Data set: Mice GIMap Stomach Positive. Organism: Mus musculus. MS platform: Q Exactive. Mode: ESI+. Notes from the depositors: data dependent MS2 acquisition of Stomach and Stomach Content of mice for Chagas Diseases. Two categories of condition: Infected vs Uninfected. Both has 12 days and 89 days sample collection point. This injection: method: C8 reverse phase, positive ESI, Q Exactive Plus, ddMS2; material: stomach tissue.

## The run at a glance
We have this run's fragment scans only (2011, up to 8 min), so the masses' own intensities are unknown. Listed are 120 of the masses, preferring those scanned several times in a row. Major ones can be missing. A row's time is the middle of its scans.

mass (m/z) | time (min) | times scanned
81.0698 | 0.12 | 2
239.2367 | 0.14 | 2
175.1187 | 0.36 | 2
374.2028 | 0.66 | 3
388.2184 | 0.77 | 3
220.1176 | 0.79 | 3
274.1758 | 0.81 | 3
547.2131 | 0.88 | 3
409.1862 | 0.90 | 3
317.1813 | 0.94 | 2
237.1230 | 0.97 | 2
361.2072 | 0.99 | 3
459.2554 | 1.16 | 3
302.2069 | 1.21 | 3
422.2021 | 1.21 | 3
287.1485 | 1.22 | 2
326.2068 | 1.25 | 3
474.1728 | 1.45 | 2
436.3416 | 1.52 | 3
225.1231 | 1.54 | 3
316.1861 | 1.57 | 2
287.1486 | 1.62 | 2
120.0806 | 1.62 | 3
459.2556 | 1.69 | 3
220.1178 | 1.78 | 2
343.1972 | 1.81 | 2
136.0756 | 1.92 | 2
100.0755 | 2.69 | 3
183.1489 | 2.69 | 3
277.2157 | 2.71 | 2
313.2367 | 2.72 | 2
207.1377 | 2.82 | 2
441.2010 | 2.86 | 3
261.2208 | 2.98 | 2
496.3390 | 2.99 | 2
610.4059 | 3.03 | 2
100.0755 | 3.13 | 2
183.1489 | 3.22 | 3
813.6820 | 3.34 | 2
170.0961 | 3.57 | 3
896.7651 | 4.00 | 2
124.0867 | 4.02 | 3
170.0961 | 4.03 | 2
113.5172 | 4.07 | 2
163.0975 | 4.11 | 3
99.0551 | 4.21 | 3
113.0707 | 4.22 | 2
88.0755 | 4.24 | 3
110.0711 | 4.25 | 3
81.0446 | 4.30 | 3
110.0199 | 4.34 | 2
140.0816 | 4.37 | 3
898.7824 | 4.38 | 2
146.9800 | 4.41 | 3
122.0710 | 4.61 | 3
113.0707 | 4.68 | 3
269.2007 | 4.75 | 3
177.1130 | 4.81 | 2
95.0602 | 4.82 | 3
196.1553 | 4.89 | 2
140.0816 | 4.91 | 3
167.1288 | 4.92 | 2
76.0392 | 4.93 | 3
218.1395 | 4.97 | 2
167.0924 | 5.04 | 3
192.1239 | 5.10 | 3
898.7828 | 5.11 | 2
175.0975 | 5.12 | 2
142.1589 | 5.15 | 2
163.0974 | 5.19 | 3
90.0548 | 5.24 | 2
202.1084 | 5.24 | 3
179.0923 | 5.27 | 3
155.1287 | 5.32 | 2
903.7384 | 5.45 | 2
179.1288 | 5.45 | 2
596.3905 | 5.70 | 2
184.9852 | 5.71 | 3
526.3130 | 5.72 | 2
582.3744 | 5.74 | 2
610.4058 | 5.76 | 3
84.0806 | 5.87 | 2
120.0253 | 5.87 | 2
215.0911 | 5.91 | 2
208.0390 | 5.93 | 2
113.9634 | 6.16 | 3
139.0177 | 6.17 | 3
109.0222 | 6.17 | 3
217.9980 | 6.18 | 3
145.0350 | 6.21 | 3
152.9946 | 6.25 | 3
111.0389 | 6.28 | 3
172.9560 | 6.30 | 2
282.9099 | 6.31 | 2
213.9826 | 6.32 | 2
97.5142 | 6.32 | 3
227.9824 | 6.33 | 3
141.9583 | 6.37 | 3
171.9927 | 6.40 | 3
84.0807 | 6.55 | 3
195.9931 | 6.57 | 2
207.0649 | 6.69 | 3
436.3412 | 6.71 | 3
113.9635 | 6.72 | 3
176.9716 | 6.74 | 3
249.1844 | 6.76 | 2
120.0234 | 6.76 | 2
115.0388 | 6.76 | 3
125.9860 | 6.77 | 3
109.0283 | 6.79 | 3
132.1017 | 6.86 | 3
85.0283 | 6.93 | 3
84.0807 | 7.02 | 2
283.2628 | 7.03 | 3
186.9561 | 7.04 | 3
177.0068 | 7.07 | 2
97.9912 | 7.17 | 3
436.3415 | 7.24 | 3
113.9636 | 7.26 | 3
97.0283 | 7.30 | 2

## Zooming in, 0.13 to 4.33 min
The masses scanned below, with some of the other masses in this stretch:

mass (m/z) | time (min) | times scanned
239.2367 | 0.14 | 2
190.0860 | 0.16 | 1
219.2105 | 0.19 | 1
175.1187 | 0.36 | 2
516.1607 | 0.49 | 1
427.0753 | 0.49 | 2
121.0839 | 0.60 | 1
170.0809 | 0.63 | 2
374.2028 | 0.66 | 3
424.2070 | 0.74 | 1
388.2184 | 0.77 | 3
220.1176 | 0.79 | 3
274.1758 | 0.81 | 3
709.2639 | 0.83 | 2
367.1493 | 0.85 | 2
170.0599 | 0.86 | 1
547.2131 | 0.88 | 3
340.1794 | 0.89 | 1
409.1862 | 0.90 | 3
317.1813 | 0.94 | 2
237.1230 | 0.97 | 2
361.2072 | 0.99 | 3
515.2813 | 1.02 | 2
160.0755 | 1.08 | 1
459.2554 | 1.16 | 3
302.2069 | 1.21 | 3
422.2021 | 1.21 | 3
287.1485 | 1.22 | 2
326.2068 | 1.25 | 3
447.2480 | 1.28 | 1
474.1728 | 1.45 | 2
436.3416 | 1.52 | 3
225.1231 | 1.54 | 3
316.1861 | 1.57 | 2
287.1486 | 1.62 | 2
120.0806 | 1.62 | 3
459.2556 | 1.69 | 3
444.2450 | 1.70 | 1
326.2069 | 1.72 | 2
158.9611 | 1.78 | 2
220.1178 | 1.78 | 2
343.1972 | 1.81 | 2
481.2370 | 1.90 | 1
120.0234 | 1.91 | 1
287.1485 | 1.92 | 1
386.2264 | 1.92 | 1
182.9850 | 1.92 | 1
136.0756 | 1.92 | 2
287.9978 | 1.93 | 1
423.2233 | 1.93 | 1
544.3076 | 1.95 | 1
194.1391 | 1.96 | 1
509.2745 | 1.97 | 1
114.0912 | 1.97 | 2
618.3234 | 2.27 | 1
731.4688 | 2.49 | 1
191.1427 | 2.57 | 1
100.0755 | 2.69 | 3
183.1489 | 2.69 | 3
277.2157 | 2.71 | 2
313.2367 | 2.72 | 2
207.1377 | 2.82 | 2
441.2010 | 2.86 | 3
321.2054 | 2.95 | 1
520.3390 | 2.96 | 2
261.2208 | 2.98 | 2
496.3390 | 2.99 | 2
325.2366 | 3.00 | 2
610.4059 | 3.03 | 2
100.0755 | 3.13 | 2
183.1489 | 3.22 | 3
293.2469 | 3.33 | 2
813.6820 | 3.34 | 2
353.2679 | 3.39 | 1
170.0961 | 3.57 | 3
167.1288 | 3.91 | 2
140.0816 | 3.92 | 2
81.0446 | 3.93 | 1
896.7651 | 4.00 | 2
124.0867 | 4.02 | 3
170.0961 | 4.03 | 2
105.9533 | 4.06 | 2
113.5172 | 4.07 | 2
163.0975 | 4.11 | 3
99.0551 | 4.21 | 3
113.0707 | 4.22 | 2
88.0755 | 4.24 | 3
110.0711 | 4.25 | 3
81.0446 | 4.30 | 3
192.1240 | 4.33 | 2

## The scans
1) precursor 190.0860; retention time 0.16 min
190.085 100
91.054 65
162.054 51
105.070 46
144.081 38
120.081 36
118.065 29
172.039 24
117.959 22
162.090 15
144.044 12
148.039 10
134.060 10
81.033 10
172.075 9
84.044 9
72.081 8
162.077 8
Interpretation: C11H12NO2+; most likely C11H11NO2 as [M+H]+. No structure assigned.
Peaks: 81.033 = C5H5O+; 84.044 = C4H6NO+; 91.054 = C7H7+ (loss of C4H5NO2); 105.070 = C8H9+ (loss of C3H3NO2); 118.065 = C8H8N+ (loss of C3H4O2); 120.081 = C8H10N+ (loss of C3H2O2); 134.060 = C8H8NO+ (loss of C3H4O); 144.044 = C9H6NO+ (loss of C2H6O); 144.081 = C10H10N+ (loss of CH2O2); 148.039 = C8H6NO2+ (loss of C3H6); 162.054 = C9H8NO2+ (loss of C2H4); 162.090 = C10H12NO+ (loss of CO); 172.075 = C11H10NO+ (loss of H2O); 190.085 = precursor

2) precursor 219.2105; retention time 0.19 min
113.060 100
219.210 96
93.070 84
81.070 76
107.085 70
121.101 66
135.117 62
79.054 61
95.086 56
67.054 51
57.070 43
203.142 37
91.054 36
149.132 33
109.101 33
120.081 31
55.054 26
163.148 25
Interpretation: Precursor loses C4H8 to 163.148. Fragments with one fitting formula: 163.148 C12H19+, 149.132 C11H17+, 135.117 C10H15+, 121.101 C9H13+, 109.101 C8H13+, 107.085 C8H11+, 95.086 C7H11+, 93.070 C7H9+, 91.054 C7H7+, 81.070 C6H9+, 79.054 C6H7+, 67.054 C5H7+, 57.070 C4H9+, 55.054 C4H7+. Commonly read as 91.054 (benzyl or tropylium), though other structures fit.

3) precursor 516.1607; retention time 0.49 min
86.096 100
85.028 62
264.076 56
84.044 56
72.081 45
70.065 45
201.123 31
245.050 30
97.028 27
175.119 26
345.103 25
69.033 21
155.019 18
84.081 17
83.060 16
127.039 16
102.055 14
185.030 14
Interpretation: Fragments with one fitting formula: 127.039 C6H7O3+, 102.055 C4H8NO2+, 97.028 C5H5O2+, 86.096 C5H12N+, 85.028 C4H5O2+, 84.081 C5H10N+, 84.044 C4H6NO+, 83.060 C4H7N2+, 72.081 C4H10N+, 70.065 C4H8N+, 69.033 C4H5O+. Commonly read as 86.096 (leucine or isoleucine immonium), 84.081 (lysine or pipecolate immonium), 84.044 (glutamate or glutamine fragment), though other structures fit.

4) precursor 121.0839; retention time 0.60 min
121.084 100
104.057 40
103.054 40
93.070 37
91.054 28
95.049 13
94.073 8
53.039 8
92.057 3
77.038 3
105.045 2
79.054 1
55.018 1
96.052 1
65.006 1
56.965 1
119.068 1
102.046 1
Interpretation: The ion is C8H10N+. What was isolated is the M+1 isotope of that ion.

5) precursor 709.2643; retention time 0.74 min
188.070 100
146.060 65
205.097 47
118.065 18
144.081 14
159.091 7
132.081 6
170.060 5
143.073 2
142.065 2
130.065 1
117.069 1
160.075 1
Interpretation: Fragments with one fitting formula: 159.091 C10H11N2+, 144.081 C10H10N+, 132.081 C9H10N+, 118.065 C8H8N+. Tentative formulas, best first: C29H45N2O18+ 0.33.

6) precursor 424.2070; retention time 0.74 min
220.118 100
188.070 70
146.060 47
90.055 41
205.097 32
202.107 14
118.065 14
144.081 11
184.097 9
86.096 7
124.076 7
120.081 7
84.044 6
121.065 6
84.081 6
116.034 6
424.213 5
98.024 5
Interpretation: Tentative formulas, best first: C20H30N3O7+ 0.63. The first would be C20H29N3O7 as [M+H]+. If C20H30N3O7+: peaks explained: 220.118 C9H18NO5+, 205.097 C11H13N2O2+, 202.107 C9H16NO4+, 188.070 C11H10NO2+, 184.097 C9H14NO3+, 146.060 C9H8NO+, 144.081 C10H10N+, 124.076 C7H10NO+, 121.065 C8H9O+, 120.081 C8H10N+, 118.065 C8H8N+, 116.034 C4H6NO3+, 98.024 C4H4NO2+, 90.055 C3H8NO2+, 86.096 C5H12N+, 84.081 C5H10N+, 84.044 C4H6NO+.

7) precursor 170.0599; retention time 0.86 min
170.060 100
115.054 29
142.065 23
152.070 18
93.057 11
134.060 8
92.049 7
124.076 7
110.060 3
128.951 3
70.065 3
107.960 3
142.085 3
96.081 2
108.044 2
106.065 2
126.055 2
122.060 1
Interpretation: The ion is C11H8NO+.

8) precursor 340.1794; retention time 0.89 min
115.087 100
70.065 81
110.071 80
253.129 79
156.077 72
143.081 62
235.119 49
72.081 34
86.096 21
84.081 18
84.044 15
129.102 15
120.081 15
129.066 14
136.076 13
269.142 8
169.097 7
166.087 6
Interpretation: Fragments with one fitting formula: 169.097 C8H13N2O2+, 156.077 C6H10N3O2+, 143.081 C6H11N2O2+, 136.076 C8H10NO+, 129.102 C6H13N2O+, 129.066 C5H9N2O2+, 120.081 C8H10N+, 115.087 C5H11N2O+, 110.071 C5H8N3+, 86.096 C5H12N+, 84.081 C5H10N+, 84.044 C4H6NO+, 72.081 C4H10N+, 70.065 C4H8N+. Commonly read as 110.071 (histidine immonium), 86.096 (leucine or isoleucine immonium), 84.081 (lysine or pipecolate immonium), though other structures fit. Tentative formulas, best first: C15H26N5O2S+ 0.31.

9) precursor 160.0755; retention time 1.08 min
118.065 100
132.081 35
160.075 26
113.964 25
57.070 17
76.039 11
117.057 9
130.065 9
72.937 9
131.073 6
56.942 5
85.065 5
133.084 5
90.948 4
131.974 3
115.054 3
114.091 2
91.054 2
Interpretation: [M+H]+ of C10H9NO, probably Indole-3-acetaldehyde, O=CCc1c[nH]c2ccccc12. Likely class: Indoles and derivatives.
Structure candidates for C10H9NO [M+H]+, most likely first: 83% Indole-3-acetaldehyde, O=CCc1c[nH]c2ccccc12; 17% not listed
Peaks: 118.065 = C8H8N+ (loss of C2H2O); 130.065 = C9H8N+ indolylmethyl (quinolinium); 132.081 = C9H10N+ (loss of CO); 160.075 = precursor

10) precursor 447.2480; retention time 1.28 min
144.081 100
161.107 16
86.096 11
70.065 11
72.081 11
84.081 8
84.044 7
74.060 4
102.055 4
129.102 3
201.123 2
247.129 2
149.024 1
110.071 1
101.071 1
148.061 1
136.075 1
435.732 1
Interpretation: Tentative formulas, best first: C24H35N2O6+ 0.78. If C24H35N2O6+: assigned product ions: 161.107 C10H13N2+, 144.081 C10H10N+, 86.096 C5H12N+, 84.081 C5H10N+, 84.044 C4H6NO+, 72.081 C4H10N+, 70.065 C4H8N+.

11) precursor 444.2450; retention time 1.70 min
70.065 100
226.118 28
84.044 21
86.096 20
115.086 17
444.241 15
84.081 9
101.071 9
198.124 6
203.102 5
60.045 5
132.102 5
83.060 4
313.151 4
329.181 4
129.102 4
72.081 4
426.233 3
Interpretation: C19H34N5O7+; most likely C19H33N5O7 as [M+H]+. No structure assigned.
Peaks: 60.045 = C2H6NO+; 70.065 = C4H8N+; 83.060 = C4H7N2+; 84.044 = C4H6NO+; 84.081 = C5H10N+; 86.096 = C5H12N+; 101.071 = C4H9N2O+; 115.086 = C5H11N2O+; 132.102 = C6H14NO2+; 198.124 = C9H16N3O2+; 203.102 = C8H15N2O4+; 226.118 = C10H16N3O3+; 313.151 = C13H21N4O5+; 444.241 = precursor

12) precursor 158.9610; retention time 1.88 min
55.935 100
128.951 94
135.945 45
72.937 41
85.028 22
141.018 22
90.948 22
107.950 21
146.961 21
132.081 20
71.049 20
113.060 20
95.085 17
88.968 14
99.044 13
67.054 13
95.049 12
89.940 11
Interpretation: Likely inorganic or metal-containing ion.

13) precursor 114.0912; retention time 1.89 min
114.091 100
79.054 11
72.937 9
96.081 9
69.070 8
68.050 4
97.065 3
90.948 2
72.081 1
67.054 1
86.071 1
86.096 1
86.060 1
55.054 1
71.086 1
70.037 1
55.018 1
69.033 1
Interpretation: [M+H]+ of C6H11NO; best candidate, uncertain: Caprolactam, OC1=NCCCCC1.
Structure candidates, most likely first: 53% Caprolactam, OC1=NCCCCC1 as [M+H]+; 4% Aminocaproic acid, NCCCCCC(=O)O as [M+H-H2O]+; 43% not listed
Peaks: 55.018 = C3H3O+ (loss of C3H9N); 55.054 = C4H7+ (loss of C2H5NO); 67.054 = C5H7+ (loss of CH5NO); 68.050 = C4H6N+ (loss of C2H6O); 69.033 = C4H5O+ (loss of C2H7N); 69.070 = C5H9+ (loss of CH3NO); 71.086 = C5H11+ (loss of HNCO); 72.081 = C4H10N+ (loss of C2H2O); 79.054 = C6H7+ (loss of H2O + NH3); 86.060 = C4H8NO+ (loss of C2H4); 86.096 = C5H12N+ (loss of CO); 96.081 = C6H10N+ (loss of H2O); 97.065 = C6H9O+ (loss of NH3); 114.091 = precursor

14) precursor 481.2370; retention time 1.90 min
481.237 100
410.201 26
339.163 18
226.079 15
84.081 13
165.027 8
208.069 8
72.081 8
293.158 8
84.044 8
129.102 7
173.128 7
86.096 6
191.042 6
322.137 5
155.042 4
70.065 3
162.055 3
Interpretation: C19H34N6NaO7+; most likely C19H34N6O7 as [M+Na]+. No structure assigned.
Peaks: 70.065 = C4H8N+; 72.081 = C4H10N+; 84.044 = C4H6NO+; 84.081 = C5H10N+; 86.096 = C5H12N+; 129.102 = C6H13N2O+; 155.042 = C4H8N2NaO3+; 162.055 = C9H8NO2+; 165.027 = C5H6N2NaO3+; 173.128 = C8H17N2O2+; 191.042 = C7H8N2NaO3+; 208.069 = C7H11N3NaO3+; 226.079 = C7H13N3NaO4+; 293.158 = C12H22N4NaO3+; 322.137 = C13H21N3NaO5+; 339.163 = C13H24N4NaO5+; 410.201 = C16H29N5NaO6+ (loss of C3H5NO); 481.237 = precursor

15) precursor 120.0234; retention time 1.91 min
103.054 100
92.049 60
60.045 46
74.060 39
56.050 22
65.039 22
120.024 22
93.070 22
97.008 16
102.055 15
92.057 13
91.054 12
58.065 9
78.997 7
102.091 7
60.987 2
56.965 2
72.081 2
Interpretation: Fragments with one fitting formula: 60.045 C2H6NO+.

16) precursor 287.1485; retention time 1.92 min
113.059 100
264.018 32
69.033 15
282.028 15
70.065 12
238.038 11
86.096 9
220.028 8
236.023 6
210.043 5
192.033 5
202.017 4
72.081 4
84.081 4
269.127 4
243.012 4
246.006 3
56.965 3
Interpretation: Fragments with one fitting formula: 113.059 C6H9O2+, 86.096 C5H12N+, 70.065 C4H8N+, 69.033 C4H5O+.

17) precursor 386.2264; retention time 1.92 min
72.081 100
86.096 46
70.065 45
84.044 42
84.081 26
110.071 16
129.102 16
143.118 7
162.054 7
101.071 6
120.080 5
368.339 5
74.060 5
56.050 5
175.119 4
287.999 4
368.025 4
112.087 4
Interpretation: Fragments with one fitting formula: 143.118 C7H15N2O+, 129.102 C6H13N2O+, 110.071 C5H8N3+, 101.071 C4H9N2O+, 86.096 C5H12N+, 84.081 C5H10N+, 84.044 C4H6NO+, 72.081 C4H10N+, 70.065 C4H8N+. Commonly read as 110.071 (histidine immonium), 86.096 (leucine or isoleucine immonium), 84.081 (lysine or pipecolate immonium), though other structures fit.

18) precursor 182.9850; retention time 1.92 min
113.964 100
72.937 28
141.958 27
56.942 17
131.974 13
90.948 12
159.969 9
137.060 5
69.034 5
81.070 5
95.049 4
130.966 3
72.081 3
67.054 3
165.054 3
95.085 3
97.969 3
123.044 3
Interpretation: Likely inorganic or metal-containing ion.

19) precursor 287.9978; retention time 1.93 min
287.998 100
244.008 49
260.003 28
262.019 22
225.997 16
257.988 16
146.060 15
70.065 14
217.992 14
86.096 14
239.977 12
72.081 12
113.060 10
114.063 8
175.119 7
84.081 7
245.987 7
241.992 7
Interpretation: Precursor loses CO to 260.003, CH2O to 257.988, C2H2O to 245.987, CO2 to 244.008. Fragments with one fitting formula: 86.096 C5H12N+, 84.081 C5H10N+, 72.081 C4H10N+, 70.065 C4H8N+. Commonly read as 86.096 (leucine or isoleucine immonium), 84.081 (lysine or pipecolate immonium), 70.065 (proline immonium), though other structures fit.

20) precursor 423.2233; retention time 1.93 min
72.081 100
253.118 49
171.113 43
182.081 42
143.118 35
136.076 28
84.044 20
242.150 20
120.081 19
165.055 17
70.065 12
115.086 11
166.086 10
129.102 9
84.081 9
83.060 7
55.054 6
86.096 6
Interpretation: Likely CC(NC(=O)C(C)NC(=O)C(N)C(C)C)C(=O)NC(Cc1ccc(O)cc1)C(=O)O or a close isomer (C20H30N4O6, [M+H]+). Likely class: Polypeptides.
Peaks: 55.054 = C4H7+; 70.065 = C4H8N+; 72.081 = C4H10N+; 83.060 = C4H7N2+; 84.044 = C4H6NO+; 84.081 = C5H10N+; 86.096 = C5H12N+; 115.086 = C5H11N2O+; 120.081 = C8H10N+; 129.102 = C6H13N2O+; 136.076 = C8H10NO+; 143.118 = C7H15N2O+; 165.055 = C9H9O3+; 166.086 = C9H12NO2+; 171.113 = C8H15N2O2+; 182.081 = C9H12NO3+; 242.150 = C11H20N3O3+; 253.118 = C12H17N2O4+

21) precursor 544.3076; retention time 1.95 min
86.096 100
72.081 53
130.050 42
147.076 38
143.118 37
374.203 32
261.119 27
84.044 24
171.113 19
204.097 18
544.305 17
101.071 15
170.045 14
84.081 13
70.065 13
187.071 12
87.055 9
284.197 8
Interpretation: C23H42N7O8+; most likely C23H41N7O8 as [M+H]+. No structure assigned.
Peaks: 70.065 = C4H8N+; 72.081 = C4H10N+; 84.044 = C4H6NO+; 84.081 = C5H10N+; 86.096 = C5H12N+; 87.055 = C3H7N2O+; 101.071 = C4H9N2O+; 130.050 = C5H8NO3+; 143.118 = C7H15N2O+; 147.076 = C5H11N2O3+; 170.045 = C7H8NO4+; 171.113 = C8H15N2O2+; 187.071 = C7H11N2O4+; 204.097 = C7H14N3O4+; 261.119 = C9H17N4O5+; 284.197 = C14H26N3O3+; 374.203 = C15H28N5O6+; 544.305 = precursor

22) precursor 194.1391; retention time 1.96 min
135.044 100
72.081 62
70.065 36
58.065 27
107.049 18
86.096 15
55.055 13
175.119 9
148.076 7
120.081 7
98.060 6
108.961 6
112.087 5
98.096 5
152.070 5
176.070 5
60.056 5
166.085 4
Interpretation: Best ion formula, uncertain: C8H20NO4+. This spectrum alone may not be enough to confirm it.
Structure candidates for C8H20NO4 [M]+, most likely first: 32% tetrakis(2-hydroxyethyl)azanium, OCC[N+](CCO)(CCO)CCO; 68% not listed
Peaks: 55.055 = C4H7+; 58.065 = C3H8N+; 70.065 = C4H8N+; 72.081 = C4H10N+; 86.096 = C5H12N+; 98.060 = C5H8NO+; 98.096 = C6H12N+

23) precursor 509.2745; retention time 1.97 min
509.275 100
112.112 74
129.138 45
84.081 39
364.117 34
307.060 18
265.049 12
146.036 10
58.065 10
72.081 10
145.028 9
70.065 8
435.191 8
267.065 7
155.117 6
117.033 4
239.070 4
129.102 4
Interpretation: Best ion formula, uncertain: C28H37N4O5+.
Peaks: 58.065 = C3H8N+; 70.065 = C4H8N+; 72.081 = C4H10N+; 84.081 = C5H10N+; 112.112 = C7H14N+; 117.033 = C8H5O+; 129.102 = C6H13N2O+; 129.138 = C7H17N2+; 145.028 = C9H5O2+; 146.036 = C9H6O2+•; 155.117 = C8H15N2O+; 239.070 = C15H11O3+; 265.049 = C16H9O4+; 267.065 = C16H11O4+; 307.060 = C18H11O5+; 364.117 = C21H18NO5+; 435.191 = C25H27N2O5+ (loss of C3H10N2); 509.275 = precursor

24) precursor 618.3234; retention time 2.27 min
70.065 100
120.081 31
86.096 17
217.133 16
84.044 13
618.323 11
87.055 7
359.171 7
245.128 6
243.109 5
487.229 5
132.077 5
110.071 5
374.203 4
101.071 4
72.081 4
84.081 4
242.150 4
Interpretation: C29H44N7O8+; most likely C29H43N7O8 as [M+H]+. No structure assigned. Likely class: Polypeptides. This scan alone may not settle the call.
Peaks: 70.065 = C4H8N+; 72.081 = C4H10N+; 84.044 = C4H6NO+; 86.096 = C5H12N+; 87.055 = C3H7N2O+; 101.071 = C4H9N2O+; 110.071 = C5H8N3+; 120.081 = C8H10N+; 132.077 = C4H10N3O2+; 217.133 = C13H17N2O+; 243.109 = C9H15N4O4+; 245.128 = C14H17N2O2+; 374.203 = C15H28N5O6+; 487.229 = C23H31N6O6+; 618.323 = precursor

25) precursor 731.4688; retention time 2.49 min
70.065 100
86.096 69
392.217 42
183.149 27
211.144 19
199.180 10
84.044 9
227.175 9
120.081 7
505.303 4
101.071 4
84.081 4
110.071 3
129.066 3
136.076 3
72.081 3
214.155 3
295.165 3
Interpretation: Fragments with one fitting formula: 120.081 C8H10N+, 86.096 C5H12N+, 84.044 C4H6NO+, 70.065 C4H8N+. Commonly read as 86.096 (leucine or isoleucine immonium), 70.065 (proline immonium), though other structures fit.

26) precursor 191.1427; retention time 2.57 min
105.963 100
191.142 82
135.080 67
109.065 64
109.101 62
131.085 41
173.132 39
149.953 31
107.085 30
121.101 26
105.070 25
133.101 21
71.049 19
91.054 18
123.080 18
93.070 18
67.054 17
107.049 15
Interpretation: The ion is C13H19O+.
Peaks: 67.054 = C5H7+; 71.049 = C4H7O+; 91.054 = C7H7+; 93.070 = C7H9+ (loss of C6H10O); 105.070 = C8H9+ (loss of C5H10O); 107.049 = C7H7O+ (loss of C6H12); 107.085 = C8H11+ (loss of C5H8O); 109.065 = C7H9O+ (loss of C6H10); 109.101 = C8H13+ (loss of C5H6O); 121.101 = C9H13+ (loss of C4H6O); 123.080 = C8H11O+ (loss of C5H8); 131.085 = C10H11+ (loss of C3H8O); 133.101 = C10H13+ (loss of C3H6O); 135.080 = C9H11O+ (loss of C4H8); 173.132 = C13H17+ (loss of H2O); 191.142 = precursor

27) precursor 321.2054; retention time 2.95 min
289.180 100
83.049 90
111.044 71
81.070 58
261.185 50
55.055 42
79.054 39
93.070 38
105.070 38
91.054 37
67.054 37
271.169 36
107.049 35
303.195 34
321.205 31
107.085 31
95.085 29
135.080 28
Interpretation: A weak lead: FA 18:5;O2 methyl ester, C19H28O4, [M+H]+.
Peaks: 55.055 = C4H7+; 67.054 = C5H7+; 79.054 = C6H7+; 81.070 = C6H9+; 83.049 = C5H7O+; 91.054 = C7H7+; 93.070 = C7H9+; 95.085 = C7H11+; 105.070 = C8H9+; 107.049 = C7H7O+; 107.085 = C8H11+; 111.044 = C6H7O2+; 135.080 = C9H11O+; 261.185 = C17H25O2+ (loss of C2H4O2); 271.169 = C18H23O2+; 289.180 = C18H25O3+ (loss of CH4O); 303.195 = C19H27O3+ (loss of H2O); 321.205 = precursor

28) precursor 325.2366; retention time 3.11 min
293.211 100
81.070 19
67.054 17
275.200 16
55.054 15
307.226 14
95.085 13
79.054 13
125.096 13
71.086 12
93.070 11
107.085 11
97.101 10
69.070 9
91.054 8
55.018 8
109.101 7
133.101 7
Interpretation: C19H33O4+; most likely C19H32O4 as [M+H]+. No structure assigned. Likely class: Fatty Acyls.
Peaks: 55.018 = C3H3O+; 55.054 = C4H7+; 67.054 = C5H7+; 69.070 = C5H9+; 71.086 = C5H11+; 79.054 = C6H7+; 81.070 = C6H9+; 91.054 = C7H7+; 93.070 = C7H9+; 95.085 = C7H11+; 97.101 = C7H13+; 107.085 = C8H11+; 109.101 = C8H13+; 125.096 = C8H13O+; 133.101 = C10H13+; 275.200 = C18H27O2+; 293.211 = C18H29O3+ (loss of CH4O); 307.226 = C19H31O3+ (loss of H2O)

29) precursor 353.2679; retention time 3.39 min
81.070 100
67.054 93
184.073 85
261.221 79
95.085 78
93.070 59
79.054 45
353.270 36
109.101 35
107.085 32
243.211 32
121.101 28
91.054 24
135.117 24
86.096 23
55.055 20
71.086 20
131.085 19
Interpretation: MG 18:3, C21H36O4, [M+H]+ (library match). (monoacylglycerol).
Peaks: 55.055 = C4H7+; 67.054 = C5H7+; 79.054 = C6H7+; 81.070 = C6H9+; 91.054 = C7H7+; 93.070 = C7H9+; 95.085 = C7H11+; 107.085 = C8H11+; 109.101 = C8H13+; 121.101 = C9H13+; 131.085 = C10H11+; 135.117 = C10H15+; 243.211 = C18H27+; 261.221 = C18H29O+ (loss of C3H8O3); 353.270 = precursor

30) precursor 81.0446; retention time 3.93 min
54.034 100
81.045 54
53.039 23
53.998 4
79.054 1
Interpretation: C4H5N2+; most likely C4H4N2 as [M+H]+. No structure assigned.
Structure candidates, most likely first: 18% Pyrimidine, c1cncnc1 as [M+H]+; 7% 1H-imidazol-5-ylmethanol, OCc1cnc[nH]1 as [M+H-H2O]+; 3% Pyrazine, c1cnccn1 as [M+H]+; 72% not listed
Peaks: 54.034 = C3H4N+ (loss of HCN); 81.045 = precursor

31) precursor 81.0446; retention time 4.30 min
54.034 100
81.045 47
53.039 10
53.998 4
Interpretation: C4H5N2+; most likely C4H4N2 as [M+H]+. No structure assigned.
Structure candidates, most likely first: 18% Pyrimidine, c1cncnc1 as [M+H]+; 7% 1H-imidazol-5-ylmethanol, OCc1cnc[nH]1 as [M+H-H2O]+; 3% Pyrazine, c1cnccn1 as [M+H]+; 72% not listed
Peaks: 54.034 = C3H4N+ (loss of HCN); 81.045 = precursor

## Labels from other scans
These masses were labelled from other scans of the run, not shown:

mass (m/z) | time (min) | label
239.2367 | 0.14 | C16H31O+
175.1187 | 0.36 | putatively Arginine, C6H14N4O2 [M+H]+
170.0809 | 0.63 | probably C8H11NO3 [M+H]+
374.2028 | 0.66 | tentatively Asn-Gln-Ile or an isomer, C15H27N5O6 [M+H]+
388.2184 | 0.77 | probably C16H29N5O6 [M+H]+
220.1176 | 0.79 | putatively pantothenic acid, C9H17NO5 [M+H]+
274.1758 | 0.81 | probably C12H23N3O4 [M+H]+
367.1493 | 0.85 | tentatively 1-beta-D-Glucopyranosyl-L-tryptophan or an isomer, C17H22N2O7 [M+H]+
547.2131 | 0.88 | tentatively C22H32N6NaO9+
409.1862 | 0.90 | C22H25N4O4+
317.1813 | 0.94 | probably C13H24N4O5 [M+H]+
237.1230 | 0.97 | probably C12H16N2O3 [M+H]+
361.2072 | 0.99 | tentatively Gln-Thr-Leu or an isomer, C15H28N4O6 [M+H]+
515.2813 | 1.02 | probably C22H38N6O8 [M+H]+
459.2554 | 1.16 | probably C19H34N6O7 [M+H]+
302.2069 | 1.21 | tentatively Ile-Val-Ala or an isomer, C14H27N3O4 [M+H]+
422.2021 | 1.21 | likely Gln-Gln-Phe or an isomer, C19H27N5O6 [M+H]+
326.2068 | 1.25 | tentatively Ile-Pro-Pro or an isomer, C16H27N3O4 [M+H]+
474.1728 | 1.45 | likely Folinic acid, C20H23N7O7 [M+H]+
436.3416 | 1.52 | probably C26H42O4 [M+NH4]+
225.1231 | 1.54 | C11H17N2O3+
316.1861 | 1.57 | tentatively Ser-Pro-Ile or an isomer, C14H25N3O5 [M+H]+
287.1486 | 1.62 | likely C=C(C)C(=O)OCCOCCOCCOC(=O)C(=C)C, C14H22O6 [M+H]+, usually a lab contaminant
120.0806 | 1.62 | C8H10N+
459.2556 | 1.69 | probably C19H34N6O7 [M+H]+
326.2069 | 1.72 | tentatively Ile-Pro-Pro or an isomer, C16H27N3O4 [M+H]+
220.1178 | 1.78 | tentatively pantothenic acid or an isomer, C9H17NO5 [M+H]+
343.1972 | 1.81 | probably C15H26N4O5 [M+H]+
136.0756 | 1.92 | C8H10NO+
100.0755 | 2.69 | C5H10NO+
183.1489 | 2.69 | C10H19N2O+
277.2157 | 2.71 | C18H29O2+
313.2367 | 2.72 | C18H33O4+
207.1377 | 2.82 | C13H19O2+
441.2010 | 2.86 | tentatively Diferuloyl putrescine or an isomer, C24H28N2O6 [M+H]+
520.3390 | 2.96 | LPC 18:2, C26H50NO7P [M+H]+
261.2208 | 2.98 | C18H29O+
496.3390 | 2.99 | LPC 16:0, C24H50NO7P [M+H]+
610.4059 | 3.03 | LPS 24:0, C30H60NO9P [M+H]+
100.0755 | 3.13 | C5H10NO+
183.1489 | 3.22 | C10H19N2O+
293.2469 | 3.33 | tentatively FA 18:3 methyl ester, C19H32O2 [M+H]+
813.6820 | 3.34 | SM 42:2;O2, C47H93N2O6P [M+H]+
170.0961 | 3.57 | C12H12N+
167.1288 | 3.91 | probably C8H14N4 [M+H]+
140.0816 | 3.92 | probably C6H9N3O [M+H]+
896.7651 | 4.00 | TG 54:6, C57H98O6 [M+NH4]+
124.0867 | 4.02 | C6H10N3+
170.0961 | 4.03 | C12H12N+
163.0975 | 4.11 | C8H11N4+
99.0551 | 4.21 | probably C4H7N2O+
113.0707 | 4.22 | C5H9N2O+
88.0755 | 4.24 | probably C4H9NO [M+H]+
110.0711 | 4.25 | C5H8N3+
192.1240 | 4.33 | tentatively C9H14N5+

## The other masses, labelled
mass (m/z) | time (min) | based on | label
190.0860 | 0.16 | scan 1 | probably C11H11NO2 [M+H]+
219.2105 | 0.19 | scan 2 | unassigned
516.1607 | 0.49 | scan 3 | unassigned
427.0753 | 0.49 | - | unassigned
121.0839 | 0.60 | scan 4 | perhaps an isotope peak of C8H10N+
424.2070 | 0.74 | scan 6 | unassigned
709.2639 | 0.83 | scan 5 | unassigned
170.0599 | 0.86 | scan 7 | probably C11H8NO+
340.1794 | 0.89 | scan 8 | unassigned
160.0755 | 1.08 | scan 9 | likely Indole-3-acetaldehyde, C10H9NO [M+H]+
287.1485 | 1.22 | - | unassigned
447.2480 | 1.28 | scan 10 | unassigned
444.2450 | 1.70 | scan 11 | probably C19H33N5O7 [M+H]+
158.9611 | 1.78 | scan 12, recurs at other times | probably an inorganic or metal-containing ion (perhaps background, or a peak's tail)
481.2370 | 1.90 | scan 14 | probably C19H34N6O7 [M+Na]+
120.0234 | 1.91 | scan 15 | unassigned
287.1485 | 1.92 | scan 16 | unassigned
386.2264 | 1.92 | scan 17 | unassigned
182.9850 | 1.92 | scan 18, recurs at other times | probably an inorganic or metal-containing ion (perhaps background, or a peak's tail)
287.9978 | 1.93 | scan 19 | unassigned
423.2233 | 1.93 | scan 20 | likely CC(NC(=O)C(C)NC(=O)C(N)C(C)C)C(=O)NC(Cc1ccc(O)cc1)C(=O)O or an isomer, C20H30N4O6 [M+H]+
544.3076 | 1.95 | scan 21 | probably C23H41N7O8 [M+H]+
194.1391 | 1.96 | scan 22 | tentatively C8H20NO4+
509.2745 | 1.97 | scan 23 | tentatively C28H37N4O5+
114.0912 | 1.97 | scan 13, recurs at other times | tentatively Caprolactam, C6H11NO [M+H]+, usually a lab contaminant (perhaps background, or a peak's tail)
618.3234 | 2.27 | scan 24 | probably C29H43N7O8 [M+H]+
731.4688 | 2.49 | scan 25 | unassigned
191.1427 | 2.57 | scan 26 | C13H19O+
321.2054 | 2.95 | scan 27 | tentatively FA 18:5;O2 methyl ester, C19H28O4 [M+H]+
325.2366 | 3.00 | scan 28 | probably C19H32O4 [M+H]+
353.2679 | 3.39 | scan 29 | putatively MG 18:3, C21H36O4 [M+H]+
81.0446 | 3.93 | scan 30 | probably C4H4N2 [M+H]+
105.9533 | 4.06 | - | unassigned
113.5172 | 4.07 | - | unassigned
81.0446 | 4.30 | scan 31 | probably C4H4N2 [M+H]+